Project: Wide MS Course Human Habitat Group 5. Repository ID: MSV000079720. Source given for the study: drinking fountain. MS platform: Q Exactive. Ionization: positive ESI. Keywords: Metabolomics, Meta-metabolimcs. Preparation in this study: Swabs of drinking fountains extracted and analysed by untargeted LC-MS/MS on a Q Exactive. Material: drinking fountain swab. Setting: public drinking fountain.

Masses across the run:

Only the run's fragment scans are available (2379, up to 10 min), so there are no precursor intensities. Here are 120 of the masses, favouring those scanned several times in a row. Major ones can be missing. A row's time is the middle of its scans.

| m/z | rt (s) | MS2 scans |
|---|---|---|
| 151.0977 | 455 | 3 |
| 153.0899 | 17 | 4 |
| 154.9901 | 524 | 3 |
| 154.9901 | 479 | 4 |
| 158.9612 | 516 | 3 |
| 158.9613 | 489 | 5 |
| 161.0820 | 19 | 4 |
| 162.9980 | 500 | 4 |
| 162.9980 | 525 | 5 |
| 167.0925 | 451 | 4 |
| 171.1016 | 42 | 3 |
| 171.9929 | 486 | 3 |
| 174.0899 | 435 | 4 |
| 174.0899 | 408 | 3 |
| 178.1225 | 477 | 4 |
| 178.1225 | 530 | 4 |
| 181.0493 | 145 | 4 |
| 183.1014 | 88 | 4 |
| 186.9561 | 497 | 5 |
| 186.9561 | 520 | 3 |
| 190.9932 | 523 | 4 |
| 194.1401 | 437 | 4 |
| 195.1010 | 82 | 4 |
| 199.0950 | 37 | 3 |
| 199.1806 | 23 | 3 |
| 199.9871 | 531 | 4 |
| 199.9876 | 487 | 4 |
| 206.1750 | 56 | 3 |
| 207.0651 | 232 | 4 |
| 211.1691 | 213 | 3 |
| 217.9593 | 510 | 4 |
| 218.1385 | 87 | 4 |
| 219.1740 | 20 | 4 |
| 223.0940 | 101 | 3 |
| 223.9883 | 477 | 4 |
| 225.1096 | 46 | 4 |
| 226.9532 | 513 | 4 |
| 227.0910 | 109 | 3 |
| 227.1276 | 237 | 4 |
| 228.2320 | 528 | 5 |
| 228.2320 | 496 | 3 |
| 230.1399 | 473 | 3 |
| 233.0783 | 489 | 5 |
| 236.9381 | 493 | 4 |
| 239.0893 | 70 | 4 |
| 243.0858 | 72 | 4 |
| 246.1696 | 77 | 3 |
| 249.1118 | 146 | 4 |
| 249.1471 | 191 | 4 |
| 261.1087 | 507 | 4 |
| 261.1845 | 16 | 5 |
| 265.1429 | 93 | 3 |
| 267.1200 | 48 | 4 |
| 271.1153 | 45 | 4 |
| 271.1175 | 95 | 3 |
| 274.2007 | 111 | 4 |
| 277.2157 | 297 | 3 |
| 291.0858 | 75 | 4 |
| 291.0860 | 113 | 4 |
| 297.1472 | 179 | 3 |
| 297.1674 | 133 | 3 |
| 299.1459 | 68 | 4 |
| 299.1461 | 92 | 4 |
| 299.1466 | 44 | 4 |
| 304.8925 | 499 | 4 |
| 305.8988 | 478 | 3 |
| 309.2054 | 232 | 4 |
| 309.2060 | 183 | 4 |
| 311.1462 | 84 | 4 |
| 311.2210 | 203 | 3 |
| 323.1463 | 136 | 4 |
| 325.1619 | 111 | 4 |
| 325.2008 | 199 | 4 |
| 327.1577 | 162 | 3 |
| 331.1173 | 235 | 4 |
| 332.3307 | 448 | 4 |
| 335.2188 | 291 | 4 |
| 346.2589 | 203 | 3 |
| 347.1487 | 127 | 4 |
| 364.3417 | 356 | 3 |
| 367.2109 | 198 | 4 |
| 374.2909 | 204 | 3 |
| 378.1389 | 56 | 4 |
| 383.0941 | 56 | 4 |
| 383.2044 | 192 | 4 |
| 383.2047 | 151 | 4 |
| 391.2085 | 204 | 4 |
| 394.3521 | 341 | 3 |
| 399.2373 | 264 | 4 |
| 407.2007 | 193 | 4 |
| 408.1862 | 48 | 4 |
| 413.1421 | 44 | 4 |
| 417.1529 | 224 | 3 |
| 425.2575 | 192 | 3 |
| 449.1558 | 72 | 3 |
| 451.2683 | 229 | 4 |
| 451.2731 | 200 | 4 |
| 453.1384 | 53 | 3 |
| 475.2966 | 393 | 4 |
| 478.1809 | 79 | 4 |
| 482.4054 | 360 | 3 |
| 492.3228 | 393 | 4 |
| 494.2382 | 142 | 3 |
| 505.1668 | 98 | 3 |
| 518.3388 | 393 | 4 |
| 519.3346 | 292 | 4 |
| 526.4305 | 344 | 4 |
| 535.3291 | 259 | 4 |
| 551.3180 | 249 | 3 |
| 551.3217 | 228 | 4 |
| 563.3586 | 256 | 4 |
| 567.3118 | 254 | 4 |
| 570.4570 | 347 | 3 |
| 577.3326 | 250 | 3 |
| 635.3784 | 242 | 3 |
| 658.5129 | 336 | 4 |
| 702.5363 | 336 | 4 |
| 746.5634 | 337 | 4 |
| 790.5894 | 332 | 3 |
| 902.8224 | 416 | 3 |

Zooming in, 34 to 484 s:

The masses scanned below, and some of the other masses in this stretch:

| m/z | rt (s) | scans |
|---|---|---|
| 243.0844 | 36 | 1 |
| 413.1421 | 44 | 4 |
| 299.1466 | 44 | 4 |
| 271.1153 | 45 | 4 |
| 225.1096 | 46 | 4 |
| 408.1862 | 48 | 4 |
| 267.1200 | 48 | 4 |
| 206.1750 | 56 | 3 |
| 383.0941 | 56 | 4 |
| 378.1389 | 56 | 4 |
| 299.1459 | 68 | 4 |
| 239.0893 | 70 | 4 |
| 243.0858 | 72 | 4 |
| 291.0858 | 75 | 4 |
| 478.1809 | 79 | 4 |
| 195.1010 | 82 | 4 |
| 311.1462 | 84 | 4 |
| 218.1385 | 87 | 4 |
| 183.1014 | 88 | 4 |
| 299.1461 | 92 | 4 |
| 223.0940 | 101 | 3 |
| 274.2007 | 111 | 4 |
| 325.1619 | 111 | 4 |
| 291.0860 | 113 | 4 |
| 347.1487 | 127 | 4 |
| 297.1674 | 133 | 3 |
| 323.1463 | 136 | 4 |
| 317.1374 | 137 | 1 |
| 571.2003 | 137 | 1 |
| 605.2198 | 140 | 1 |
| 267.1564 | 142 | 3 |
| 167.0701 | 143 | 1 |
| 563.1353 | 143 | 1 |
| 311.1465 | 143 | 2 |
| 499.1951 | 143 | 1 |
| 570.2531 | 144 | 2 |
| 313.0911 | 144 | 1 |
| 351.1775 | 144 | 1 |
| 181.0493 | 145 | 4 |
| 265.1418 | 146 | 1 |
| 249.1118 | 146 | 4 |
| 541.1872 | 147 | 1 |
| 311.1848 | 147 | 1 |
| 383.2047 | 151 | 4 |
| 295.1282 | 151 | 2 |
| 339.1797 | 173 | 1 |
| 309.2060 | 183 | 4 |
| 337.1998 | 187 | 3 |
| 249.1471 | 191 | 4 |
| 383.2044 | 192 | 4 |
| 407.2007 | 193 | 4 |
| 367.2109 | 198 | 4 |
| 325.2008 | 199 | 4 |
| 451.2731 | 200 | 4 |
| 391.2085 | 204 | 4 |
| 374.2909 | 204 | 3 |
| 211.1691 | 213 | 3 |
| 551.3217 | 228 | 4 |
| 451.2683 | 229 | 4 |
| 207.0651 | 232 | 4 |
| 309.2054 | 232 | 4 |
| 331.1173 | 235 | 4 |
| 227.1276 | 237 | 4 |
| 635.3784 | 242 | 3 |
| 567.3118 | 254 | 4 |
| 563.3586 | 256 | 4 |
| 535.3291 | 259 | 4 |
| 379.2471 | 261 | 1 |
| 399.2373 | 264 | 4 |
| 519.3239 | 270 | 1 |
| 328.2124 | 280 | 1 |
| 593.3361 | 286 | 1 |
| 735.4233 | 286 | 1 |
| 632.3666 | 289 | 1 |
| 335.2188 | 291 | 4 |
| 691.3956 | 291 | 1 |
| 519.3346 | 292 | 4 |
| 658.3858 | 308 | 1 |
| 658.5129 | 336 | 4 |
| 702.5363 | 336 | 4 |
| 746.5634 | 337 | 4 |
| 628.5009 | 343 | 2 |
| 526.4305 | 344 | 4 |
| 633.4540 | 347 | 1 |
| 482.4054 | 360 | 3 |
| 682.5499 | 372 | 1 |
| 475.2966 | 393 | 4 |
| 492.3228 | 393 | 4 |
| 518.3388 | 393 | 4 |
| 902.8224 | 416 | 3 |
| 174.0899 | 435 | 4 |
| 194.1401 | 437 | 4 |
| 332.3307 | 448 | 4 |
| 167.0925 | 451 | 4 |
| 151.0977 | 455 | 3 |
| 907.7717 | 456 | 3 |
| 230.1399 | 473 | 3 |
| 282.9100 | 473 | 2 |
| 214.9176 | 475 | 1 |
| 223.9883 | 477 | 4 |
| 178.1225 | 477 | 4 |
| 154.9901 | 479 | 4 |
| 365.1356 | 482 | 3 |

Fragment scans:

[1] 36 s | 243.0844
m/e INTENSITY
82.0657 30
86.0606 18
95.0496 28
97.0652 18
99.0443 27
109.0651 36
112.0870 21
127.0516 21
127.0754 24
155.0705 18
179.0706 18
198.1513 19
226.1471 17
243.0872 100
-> Fragments with one fitting formula: 127.0754 C7H11O2+, 112.0870 C5H10N3+, 99.0443 C5H7O2+, 97.0652 C6H9O+, 86.0606 C4H8NO+, 82.0657 C5H8N+.

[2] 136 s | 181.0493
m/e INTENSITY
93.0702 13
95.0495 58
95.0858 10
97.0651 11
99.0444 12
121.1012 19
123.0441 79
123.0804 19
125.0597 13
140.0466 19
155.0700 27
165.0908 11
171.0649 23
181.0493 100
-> Likely Syringic acid, COc1cc(C(=O)O)cc(OC)c1O or a close isomer (C9H10O5, [M+H-H2O]+). Estimated probability 0.82.
Ranked candidates for C9H10O5 [M+H-H2O]+: Syringic acid, COc1cc(C(=O)O)cc(OC)c1O (0.41) | other (0.59)
Peak formulas, by exact mass: 93.0702: C7H9+ (loss of C2O4) | 95.0495: C6H7O+ (loss of C3H2O3) | 97.0651: C6H9O+ (loss of C3O3) | 99.0444: C5H7O2+ (loss of C4H2O2) | 123.0441: C7H7O2+ (loss of C2H2O2) | 125.0597: C7H9O2+ (loss of C2O2) | 140.0466: C7H8O3+• | 181.0493: C9H9O4+ precursor

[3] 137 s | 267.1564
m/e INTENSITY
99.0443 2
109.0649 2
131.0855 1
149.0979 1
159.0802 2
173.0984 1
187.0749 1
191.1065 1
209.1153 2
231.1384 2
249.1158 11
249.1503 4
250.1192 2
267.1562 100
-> Best ion formula, uncertain: C13H24NaO4+. This spectrum alone may not be enough to confirm it.

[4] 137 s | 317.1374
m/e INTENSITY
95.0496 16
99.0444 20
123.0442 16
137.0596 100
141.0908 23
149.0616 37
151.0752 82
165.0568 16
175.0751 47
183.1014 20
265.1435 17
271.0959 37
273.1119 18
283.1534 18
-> Likely formula C18H20O5 ([M+H]+, ion C18H21O5+). Estimated probability 0.82.
Peak formulas, by exact mass: 95.0496: C6H7O+ | 99.0444: C5H7O2+ | 123.0442: C7H7O2+ | 137.0596: C8H9O2+ | 141.0908: C8H13O2+ | 151.0752: C9H11O2+ | 175.0751: C11H11O2+ | 183.1014: C10H15O3+ | 271.0959: C16H15O4+ (loss of C2H6O) | 273.1119: C16H17O4+ (loss of C2H4O)

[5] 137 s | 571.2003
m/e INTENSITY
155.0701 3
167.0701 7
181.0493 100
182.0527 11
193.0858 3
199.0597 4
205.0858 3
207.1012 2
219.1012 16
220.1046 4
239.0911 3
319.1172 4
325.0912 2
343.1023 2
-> Likely formula C26H34O14 ([M+H]+, ion C26H35O14+). Estimated probability 0.88.
Peak formulas, by exact mass: 167.0701: C9H11O3+ | 181.0493: C9H9O4+ | 219.1012: C13H15O3+

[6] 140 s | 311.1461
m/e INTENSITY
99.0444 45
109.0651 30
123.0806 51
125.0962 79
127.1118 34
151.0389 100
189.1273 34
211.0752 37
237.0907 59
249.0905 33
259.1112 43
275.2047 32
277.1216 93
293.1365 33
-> Mass differences fit H2O to 293.1365. Fragments with one fitting formula: 127.1118 C8H15O+, 109.0651 C7H9O+, 99.0444 C5H7O2+.

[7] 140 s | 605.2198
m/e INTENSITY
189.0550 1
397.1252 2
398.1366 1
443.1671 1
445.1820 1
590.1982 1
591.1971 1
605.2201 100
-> Likely Lyoniresinol 9'-glucoside, COc1cc(C2c3c(cc(OC)c(O)c3OC)CC(CO)C2COC2OC(CO)C(O)C(O)C2O)cc(OC)c1O or a close isomer (C28H38O13, [M+Na]+). Estimated probability 0.78.
Peak formulas, by exact mass: 189.0550: C11H9O3+ | 397.1252: C20H22NaO7+ | 443.1671: C22H28NaO8+ | 445.1820: C22H30NaO8+ | 590.1982: C27H35NaO13+• | 605.2201: C28H38NaO13+ precursor

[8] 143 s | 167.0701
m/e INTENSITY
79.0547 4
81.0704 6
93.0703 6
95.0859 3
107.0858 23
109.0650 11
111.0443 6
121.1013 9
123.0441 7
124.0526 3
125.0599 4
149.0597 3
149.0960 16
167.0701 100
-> Likely formula C9H10O3 ([M+H]+, ion C9H11O3+). Estimated probability 0.83.
Peak formulas, by exact mass: 79.0547: C6H7+ (loss of C3H4O3) | 81.0704: C6H9+ (loss of C3H2O3) | 93.0703: C7H9+ (loss of C2H2O3) | 95.0859: C7H11+ (loss of C2O3) | 109.0650: C7H9O+ (loss of C2H2O2) | 111.0443: C6H7O2+ (loss of C3H4O) | 123.0441: C7H7O2+ (loss of C2H4O) | 124.0526: C7H8O2+• | 125.0599: C7H9O2+ (loss of C2H2O) | 149.0597: C9H9O2+ (loss of H2O) | 167.0701: C9H11O3+ precursor

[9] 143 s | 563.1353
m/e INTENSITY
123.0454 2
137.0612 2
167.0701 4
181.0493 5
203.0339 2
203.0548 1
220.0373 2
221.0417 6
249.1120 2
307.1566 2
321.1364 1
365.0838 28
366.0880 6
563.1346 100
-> [M+Na]+ of C24H28O14; a weak lead is COc1cc(C(=O)OCC2OC(Oc3c(OC)cc(C(=O)O)cc3OC)C(O)C(O)C2O)cc(OC)c1O or something close to it. Estimated probability 0.52.
Ranked candidates for C24H28O14 [M+Na]+: COc1cc(C(=O)OCC2OC(Oc3c(OC)cc(C(=O)O)cc3OC)C(O)C(O)C2O)cc(OC)c1O (0.38) | COc1cc(C(=O)OCC2OC(OC(=O)c3cc(OC)c(O)c(OC)c3)C(O)C(O)C2O)cc(OC)c1O (0.21) | other (0.41)
Peak formulas, by exact mass: 167.0701: C9H11O3+ | 181.0493: C9H9O4+ | 203.0339: C11H7O4+ | 203.0548: C8H11O6+ | 221.0417: C9H10NaO5+ | 249.1120: C14H17O4+ | 365.0838: C15H18NaO9+ | 563.1346: C24H28NaO14+ precursor

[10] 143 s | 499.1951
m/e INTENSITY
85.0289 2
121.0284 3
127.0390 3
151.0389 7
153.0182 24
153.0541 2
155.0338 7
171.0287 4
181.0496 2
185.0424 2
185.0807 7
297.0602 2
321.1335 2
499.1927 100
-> Fragments with one fitting formula: 127.0390 C6H7O3+, 85.0289 C4H5O2+.

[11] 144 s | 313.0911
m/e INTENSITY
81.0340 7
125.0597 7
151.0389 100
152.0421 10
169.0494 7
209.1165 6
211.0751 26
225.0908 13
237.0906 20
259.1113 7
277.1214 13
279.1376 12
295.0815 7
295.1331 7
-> Best ion formula, uncertain: C14H17O8+. Estimated probability 0.88.
Peak formulas, by exact mass: 81.0340: C5H5O+ | 125.0597: C7H9O2+ | 151.0389: C8H7O3+ | 169.0494: C8H9O4+ | 295.0815: C14H15O7+ (loss of H2O)

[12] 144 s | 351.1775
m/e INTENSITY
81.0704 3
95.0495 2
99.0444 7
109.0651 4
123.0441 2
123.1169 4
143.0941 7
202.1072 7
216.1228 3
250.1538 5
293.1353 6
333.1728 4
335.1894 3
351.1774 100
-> Fragments with one fitting formula: 123.1169 C9H15+, 123.0441 C7H7O2+, 109.0651 C7H9O+, 99.0444 C5H7O2+, 95.0495 C6H7O+, 81.0704 C6H9+.

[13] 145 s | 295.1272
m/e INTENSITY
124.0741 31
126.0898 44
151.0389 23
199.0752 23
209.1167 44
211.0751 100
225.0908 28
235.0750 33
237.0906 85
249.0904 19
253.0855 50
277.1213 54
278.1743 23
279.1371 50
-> Unknown.

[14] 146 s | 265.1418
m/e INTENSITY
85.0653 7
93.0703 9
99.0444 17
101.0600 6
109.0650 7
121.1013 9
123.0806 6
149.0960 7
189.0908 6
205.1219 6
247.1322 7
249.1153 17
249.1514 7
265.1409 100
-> Best ion formula, uncertain: C13H22NaO4+. This ion alone may not settle the call. Estimated probability 0.57.
Peak formulas, by exact mass: 85.0653: C5H9O+ | 93.0703: C7H9+ | 99.0444: C5H7O2+ | 101.0600: C5H9O2+ | 109.0650: C7H9O+ | 205.1219: C13H17O2+ | 265.1409: C13H22NaO4+ precursor

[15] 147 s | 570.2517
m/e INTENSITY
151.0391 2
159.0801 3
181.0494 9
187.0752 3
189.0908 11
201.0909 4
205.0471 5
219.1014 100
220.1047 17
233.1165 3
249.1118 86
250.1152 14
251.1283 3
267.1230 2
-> [M+NH4]+ of C27H36O12; a weak lead is 5'-Methoxyisolariciresinol 3alpha-O-beta-glucopyranoside, COc1cc2c(cc1O)C(c1cc(OC)c(O)c(OC)c1)C(COC1OC(CO)C(O)C(O)C1O)C(CO)C2 or something close to it. Estimated probability 0.52.
Peak formulas, by exact mass: 181.0494: C9H9O4+ | 189.0908: C12H13O2+ | 201.0909: C13H13O2+ | 219.1014: C13H15O3+ | 249.1118: C14H17O4+

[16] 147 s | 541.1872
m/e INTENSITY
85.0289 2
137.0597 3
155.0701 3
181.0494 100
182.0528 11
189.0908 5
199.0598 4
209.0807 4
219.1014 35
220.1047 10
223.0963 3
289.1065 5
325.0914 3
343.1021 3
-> Tentative formulas, best first: C20H33N2O15+ 0.67. Under C20H33N2O15+: fragment formulas: 289.1065 C16H17O5+, 219.1014 C13H15O3+, 199.0598 C9H11O5+, 189.0908 C12H13O2+, 181.0494 C9H9O4+.

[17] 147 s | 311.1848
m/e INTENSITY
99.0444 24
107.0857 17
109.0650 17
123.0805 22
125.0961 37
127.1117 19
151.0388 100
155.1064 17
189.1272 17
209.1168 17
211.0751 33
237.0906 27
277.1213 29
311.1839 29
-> Best ion formula, uncertain: C17H27O5+. This spectrum alone may not be enough to confirm it. Estimated probability 0.52.
Peak formulas, by exact mass: 99.0444: C5H7O2+ | 107.0857: C8H11+ | 109.0650: C7H9O+ | 127.1117: C8H15O+ | 151.0388: C8H7O3+ | 155.1064: C9H15O2+ | 189.1272: C13H17O+ | 209.1168: C12H17O3+ | 311.1839: C17H27O5+ precursor

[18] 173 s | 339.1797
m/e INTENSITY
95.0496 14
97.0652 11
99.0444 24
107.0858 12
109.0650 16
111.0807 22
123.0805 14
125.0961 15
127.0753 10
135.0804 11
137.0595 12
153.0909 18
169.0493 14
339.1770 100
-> Tentative formulas, best first: C18H27O6+ 0.89. Under C18H27O6+: assigned product ions: 169.0493 C8H9O4+, 137.0595 C8H9O2+, 127.0753 C7H11O2+, 111.0807 C7H11O+, 109.0650 C7H9O+, 107.0858 C8H11+, 99.0444 C5H7O2+, 97.0652 C6H9O+, 95.0496 C6H7O+. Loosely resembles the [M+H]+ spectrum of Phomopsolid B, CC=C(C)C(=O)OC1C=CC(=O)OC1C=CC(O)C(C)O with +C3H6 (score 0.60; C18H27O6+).

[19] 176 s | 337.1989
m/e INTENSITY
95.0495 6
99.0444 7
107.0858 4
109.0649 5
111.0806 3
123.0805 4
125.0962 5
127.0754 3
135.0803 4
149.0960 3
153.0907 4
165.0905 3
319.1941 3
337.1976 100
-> Fragments with one fitting formula: 127.0754 C7H11O2+, 111.0806 C7H11O+, 109.0649 C7H9O+, 107.0858 C8H11+, 99.0444 C5H7O2+, 95.0495 C6H7O+.

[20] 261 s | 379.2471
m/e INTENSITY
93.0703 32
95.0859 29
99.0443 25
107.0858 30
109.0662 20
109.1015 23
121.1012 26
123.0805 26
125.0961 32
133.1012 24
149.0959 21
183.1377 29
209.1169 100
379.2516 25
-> Likely formula C22H34O5 ([M+H]+, ion C22H35O5+). Estimated probability 0.84.
Peak formulas, by exact mass: 93.0703: C7H9+ | 95.0859: C7H11+ | 99.0443: C5H7O2+ | 107.0858: C8H11+ | 109.1015: C8H13+ | 183.1377: C11H19O2+ | 209.1169: C12H17O3+ | 379.2516: C22H35O5+ precursor

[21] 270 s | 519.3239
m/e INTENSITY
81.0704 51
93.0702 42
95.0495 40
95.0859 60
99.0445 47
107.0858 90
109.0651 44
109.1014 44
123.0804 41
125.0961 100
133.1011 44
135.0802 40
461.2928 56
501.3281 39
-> Fragments with one fitting formula: 109.1014 C8H13+, 109.0651 C7H9O+, 107.0858 C8H11+, 99.0445 C5H7O2+, 95.0859 C7H11+, 95.0495 C6H7O+, 93.0702 C7H9+, 81.0704 C6H9+. Tentative formulas, best first: C29H47N2O4S+ 0.32.

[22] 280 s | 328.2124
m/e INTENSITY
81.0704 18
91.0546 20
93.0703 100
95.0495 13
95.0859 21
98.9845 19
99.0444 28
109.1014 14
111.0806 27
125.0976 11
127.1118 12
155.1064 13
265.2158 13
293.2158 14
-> Likely formula C17H26O5 ([M+NH4]+, ion C17H30NO5+). Estimated probability 0.87.
Peak formulas, by exact mass: 81.0704: C6H9+ | 91.0546: C7H7+ | 93.0703: C7H9+ | 95.0495: C6H7O+ | 95.0859: C7H11+ | 99.0444: C5H7O2+ | 109.1014: C8H13+ | 111.0806: C7H11O+ | 127.1118: C8H15O+ | 155.1064: C9H15O2+

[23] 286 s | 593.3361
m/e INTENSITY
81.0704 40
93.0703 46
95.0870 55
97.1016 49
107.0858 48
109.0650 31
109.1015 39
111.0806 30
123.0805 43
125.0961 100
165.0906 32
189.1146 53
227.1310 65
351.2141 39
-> Best ion formula, uncertain: C28H50NO12+. The selected precursor is its M+1 isotope peak. Estimated probability 0.59.

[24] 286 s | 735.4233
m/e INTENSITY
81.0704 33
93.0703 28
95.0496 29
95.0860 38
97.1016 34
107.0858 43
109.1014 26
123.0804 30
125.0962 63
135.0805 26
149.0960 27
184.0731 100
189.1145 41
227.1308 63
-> Fragments with one fitting formula: 109.1014 C8H13+, 107.0858 C8H11+, 97.1016 C7H13+, 95.0860 C7H11+, 95.0496 C6H7O+, 93.0703 C7H9+, 81.0704 C6H9+.

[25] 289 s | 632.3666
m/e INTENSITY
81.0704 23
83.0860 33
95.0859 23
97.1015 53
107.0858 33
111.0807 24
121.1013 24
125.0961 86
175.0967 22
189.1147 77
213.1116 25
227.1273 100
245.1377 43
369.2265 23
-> Fragments with one fitting formula: 111.0807 C7H11O+, 107.0858 C8H11+, 97.1015 C7H13+, 95.0859 C7H11+, 83.0860 C6H11+, 81.0704 C6H9+.

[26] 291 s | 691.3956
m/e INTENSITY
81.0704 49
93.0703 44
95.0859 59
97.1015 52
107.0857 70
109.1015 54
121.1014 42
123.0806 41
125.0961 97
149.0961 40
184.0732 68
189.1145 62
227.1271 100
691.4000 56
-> Fragments with one fitting formula: 109.1015 C8H13+, 107.0857 C8H11+, 97.1015 C7H13+, 95.0859 C7H11+, 93.0703 C7H9+, 81.0704 C6H9+.

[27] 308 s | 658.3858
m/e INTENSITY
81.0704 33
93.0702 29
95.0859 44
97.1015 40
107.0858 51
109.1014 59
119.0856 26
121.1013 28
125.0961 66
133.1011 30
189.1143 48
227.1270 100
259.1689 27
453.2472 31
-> Fragments with one fitting formula: 119.0856 C9H11+, 109.1014 C8H13+, 107.0858 C8H11+, 97.1015 C7H13+, 95.0859 C7H11+, 93.0702 C7H9+, 81.0704 C6H9+.

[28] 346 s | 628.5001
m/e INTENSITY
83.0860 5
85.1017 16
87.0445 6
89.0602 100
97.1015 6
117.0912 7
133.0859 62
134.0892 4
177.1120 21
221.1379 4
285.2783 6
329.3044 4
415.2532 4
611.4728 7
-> [M+NH4]+ of C32H66O10; a weak lead is CCCCCCCCCCCCCCOCCOCCOCCOCCOCCOCCOCCOCCOCCO or something close to it. Estimated probability 0.62. Class: Organooxygen compounds.
Peak formulas, by exact mass: 83.0860: C6H11+ | 85.1017: C6H13+ | 87.0445: C4H7O2+ | 89.0602: C4H9O2+ | 97.1015: C7H13+ | 117.0912: C6H13O2+ | 177.1120: C8H17O4+ | 221.1379: C10H21O5+ | 285.2783: C18H37O2+ | 415.2532: C18H39O10+ | 611.4728: C32H67O10+ (loss of NH3)

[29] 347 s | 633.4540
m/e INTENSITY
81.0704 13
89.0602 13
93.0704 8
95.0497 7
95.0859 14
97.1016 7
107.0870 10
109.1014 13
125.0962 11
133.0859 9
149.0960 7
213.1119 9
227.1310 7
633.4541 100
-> Elutes with scan 28, and together they fit one molecule, C32H66O10, as [M+NH4]+ there and [M+Na]+ here. That would make the ion C32H66NaO10+.
Peak formulas, by exact mass: 81.0704: C6H9+ | 89.0602: C4H9O2+ | 93.0704: C7H9+ | 95.0497: C6H7O+ | 95.0859: C7H11+ | 97.1016: C7H13+ | 109.1014: C8H13+ | 213.1119: C11H17O4+ | 633.4541: C32H66NaO10+ precursor

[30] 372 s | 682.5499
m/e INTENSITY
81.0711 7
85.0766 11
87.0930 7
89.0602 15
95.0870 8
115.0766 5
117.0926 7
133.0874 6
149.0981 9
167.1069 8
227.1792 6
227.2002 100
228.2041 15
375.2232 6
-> Fragments with one fitting formula: 89.0602 C4H9O2+, 85.0766 C4H9N2+.

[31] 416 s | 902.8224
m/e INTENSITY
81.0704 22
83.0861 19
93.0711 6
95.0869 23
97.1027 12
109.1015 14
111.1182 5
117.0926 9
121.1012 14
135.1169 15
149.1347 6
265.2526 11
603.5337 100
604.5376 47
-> Fragments with one fitting formula: 135.1169 C10H15+, 109.1015 C8H13+, 83.0861 C6H11+, 81.0704 C6H9+.

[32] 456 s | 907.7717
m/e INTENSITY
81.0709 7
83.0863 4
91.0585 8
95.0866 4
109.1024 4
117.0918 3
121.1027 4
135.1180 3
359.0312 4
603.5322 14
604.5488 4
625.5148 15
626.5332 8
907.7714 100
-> Best ion formula, uncertain: C57H104NaO6+.

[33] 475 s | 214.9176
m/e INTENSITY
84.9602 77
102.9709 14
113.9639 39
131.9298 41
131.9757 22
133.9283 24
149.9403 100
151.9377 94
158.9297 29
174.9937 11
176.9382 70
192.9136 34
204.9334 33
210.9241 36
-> Likely inorganic or metal-containing ion. Estimated probability 0.80.

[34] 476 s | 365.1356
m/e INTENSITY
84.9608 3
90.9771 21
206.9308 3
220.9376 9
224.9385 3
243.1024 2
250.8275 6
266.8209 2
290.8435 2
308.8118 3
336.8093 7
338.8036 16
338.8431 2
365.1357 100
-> Best ion formula, uncertain: C20H22NaO5+. This ion alone may not settle the call.

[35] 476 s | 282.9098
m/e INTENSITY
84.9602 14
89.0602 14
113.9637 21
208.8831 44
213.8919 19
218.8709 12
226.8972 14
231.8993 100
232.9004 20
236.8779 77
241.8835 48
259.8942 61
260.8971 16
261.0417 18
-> Likely inorganic or metal-containing ion. Estimated probability 0.80.

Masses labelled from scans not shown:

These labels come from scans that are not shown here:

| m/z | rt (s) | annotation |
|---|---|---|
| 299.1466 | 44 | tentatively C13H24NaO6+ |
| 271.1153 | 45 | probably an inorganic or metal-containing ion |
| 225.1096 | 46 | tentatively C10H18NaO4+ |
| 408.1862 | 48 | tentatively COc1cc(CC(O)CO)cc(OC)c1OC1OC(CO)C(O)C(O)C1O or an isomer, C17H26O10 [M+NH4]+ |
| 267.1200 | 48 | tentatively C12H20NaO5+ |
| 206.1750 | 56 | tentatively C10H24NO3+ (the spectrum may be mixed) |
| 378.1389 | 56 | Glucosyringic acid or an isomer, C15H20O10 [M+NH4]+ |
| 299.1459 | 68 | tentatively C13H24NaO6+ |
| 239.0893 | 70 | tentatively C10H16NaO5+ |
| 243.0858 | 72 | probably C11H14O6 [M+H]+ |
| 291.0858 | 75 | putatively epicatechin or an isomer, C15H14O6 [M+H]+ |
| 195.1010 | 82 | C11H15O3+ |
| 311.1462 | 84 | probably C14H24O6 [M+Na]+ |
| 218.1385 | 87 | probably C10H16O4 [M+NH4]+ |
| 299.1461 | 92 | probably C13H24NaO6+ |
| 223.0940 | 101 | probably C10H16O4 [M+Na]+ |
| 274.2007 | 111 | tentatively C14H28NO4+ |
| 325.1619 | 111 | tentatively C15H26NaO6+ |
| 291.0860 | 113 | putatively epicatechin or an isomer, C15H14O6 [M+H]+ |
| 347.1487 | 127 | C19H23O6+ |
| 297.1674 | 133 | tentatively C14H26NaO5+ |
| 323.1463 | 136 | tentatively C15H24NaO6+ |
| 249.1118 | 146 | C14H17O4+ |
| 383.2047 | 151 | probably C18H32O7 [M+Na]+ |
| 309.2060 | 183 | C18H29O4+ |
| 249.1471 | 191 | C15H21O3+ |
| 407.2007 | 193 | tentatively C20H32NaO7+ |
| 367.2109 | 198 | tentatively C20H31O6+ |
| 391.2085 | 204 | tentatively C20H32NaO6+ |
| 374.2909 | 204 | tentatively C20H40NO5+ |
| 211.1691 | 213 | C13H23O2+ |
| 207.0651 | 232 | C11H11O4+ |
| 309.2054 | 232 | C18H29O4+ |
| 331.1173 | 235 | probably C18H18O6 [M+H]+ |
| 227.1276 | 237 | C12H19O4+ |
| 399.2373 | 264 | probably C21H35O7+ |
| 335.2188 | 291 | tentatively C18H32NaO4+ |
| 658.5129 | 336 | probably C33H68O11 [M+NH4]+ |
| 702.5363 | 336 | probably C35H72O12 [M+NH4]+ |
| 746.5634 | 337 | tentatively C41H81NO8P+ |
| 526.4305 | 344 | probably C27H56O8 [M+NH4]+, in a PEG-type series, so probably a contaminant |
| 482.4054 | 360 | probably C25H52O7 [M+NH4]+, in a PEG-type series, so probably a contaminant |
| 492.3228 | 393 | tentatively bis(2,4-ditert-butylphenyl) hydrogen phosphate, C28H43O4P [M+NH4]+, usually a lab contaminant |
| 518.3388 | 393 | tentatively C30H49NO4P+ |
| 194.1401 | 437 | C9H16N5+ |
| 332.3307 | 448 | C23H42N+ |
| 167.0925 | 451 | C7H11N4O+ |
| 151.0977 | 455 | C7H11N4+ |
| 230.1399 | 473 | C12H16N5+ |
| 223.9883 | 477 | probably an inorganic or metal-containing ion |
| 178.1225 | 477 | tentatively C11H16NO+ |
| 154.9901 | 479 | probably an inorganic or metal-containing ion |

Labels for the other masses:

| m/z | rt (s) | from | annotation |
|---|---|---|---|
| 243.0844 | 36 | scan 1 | no label |
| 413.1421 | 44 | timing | probably [M+Na]+ of the molecule that gives 408.1862 (tentatively COc1cc(CC(O)CO)cc(OC)c1OC1OC(CO)C(O)C(O)C1O or an isomer) |
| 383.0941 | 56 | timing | probably [M+Na]+ of the molecule that gives 378.1389 (Glucosyringic acid or an isomer) |
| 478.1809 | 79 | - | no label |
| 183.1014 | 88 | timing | probably [M+H-H2O]+ of the molecule that gives 218.1385 (C10H16O4) |
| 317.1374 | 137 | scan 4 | probably C18H20O5 [M+H]+ |
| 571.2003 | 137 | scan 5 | probably C26H34O14 [M+H]+ |
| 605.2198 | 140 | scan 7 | likely Lyoniresinol 9'-glucoside or an isomer, C28H38O13 [M+Na]+ |
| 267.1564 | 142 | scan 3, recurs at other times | tentatively C13H24NaO4+ (perhaps background, or a peak's tail) |
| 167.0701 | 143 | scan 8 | probably C9H10O3 [M+H]+ |
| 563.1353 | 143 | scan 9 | tentatively COc1cc(C(=O)OCC2OC(Oc3c(OC)cc(C(=O)O)cc3OC)C(O)C(O)C2O)cc(OC)c1O or an isomer, C24H28O14 [M+Na]+ |
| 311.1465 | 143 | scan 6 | no label |
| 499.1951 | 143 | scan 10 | no label |
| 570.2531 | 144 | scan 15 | tentatively 5'-Methoxyisolariciresinol 3alpha-O-beta-glucopyranoside or an isomer, C27H36O12 [M+NH4]+ |
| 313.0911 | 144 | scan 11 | tentatively C14H17O8+ |
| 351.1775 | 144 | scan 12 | no label |
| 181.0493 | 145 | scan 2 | likely Syringic acid or an isomer, C9H10O5 [M+H-H2O]+ |
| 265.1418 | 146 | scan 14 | tentatively C13H22NaO4+ |
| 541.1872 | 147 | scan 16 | no label |
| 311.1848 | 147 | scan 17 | tentatively C17H27O5+ |
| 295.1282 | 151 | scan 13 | no label |
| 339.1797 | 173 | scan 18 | no label |
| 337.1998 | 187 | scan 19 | no label |
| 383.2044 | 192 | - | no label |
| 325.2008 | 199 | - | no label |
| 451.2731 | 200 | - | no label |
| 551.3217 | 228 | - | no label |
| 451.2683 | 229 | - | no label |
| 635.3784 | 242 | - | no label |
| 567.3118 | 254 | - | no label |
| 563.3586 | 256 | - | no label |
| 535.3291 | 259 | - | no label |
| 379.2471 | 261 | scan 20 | probably C22H34O5 [M+H]+ |
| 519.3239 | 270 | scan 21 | no label |
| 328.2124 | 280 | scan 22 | probably C17H26O5 [M+NH4]+ |
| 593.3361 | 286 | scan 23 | perhaps an isotope peak of C28H50NO12+ |
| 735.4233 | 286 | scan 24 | no label |
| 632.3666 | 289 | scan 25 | no label |
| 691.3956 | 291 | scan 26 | no label |
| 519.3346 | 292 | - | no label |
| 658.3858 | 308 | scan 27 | no label |
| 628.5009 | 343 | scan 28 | tentatively CCCCCCCCCCCCCCOCCOCCOCCOCCOCCOCCOCCOCCOCCO or an isomer, C32H66O10 [M+NH4]+, usually a lab contaminant |
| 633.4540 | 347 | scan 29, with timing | probably [M+Na]+ of the molecule that gives 628.5009 (tentatively CCCCCCCCCCCCCCOCCOCCOCCOCCOCCOCCOCCOCCOCCO or an isomer), usually a lab contaminant |
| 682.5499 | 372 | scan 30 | no label |
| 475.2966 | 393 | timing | probably [M+H]+ of the molecule that gives 492.3228 (C28H43O4P), usually a lab contaminant |
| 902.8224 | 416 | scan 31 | no label |
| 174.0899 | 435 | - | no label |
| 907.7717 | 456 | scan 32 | tentatively C57H104NaO6+ |
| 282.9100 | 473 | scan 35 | probably an inorganic or metal-containing ion |
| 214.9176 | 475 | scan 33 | probably an inorganic or metal-containing ion |
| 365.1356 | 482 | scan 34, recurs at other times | tentatively C20H22NaO5+ (perhaps background, or a peak's tail) |

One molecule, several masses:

- At 48 s, 2 masses probably come from one molecule, tentatively COc1cc(CC(O)CO)cc(OC)c1OC1OC(CO)C(O)C(O)C1O or an isomer (C17H26O10): 408.1862 [M+NH4]+ and 413.1421 [M+Na]+.
- At 56 s, 2 masses probably come from one molecule, Glucosyringic acid or an isomer (C15H20O10): 378.1389 [M+NH4]+ and 383.0941 [M+Na]+.
- At 87 s, 2 masses probably come from one molecule, C10H16O4: 218.1385 [M+NH4]+ and 183.1014 [M+H-H2O]+.
- At 343 s, 2 masses probably come from one molecule, tentatively CCCCCCCCCCCCCCOCCOCCOCCOCCOCCOCCOCCOCCOCCO or an isomer (C32H66O10), usually a lab contaminant: 628.5009 [M+NH4]+ and 633.4540 [M+Na]+.
- At 393 s, 2 masses probably come from one molecule, tentatively bis(2,4-ditert-butylphenyl) hydrogen phosphate (C28H43O4P), usually a lab contaminant: 492.3228 [M+NH4]+ and 475.2966 [M+H]+.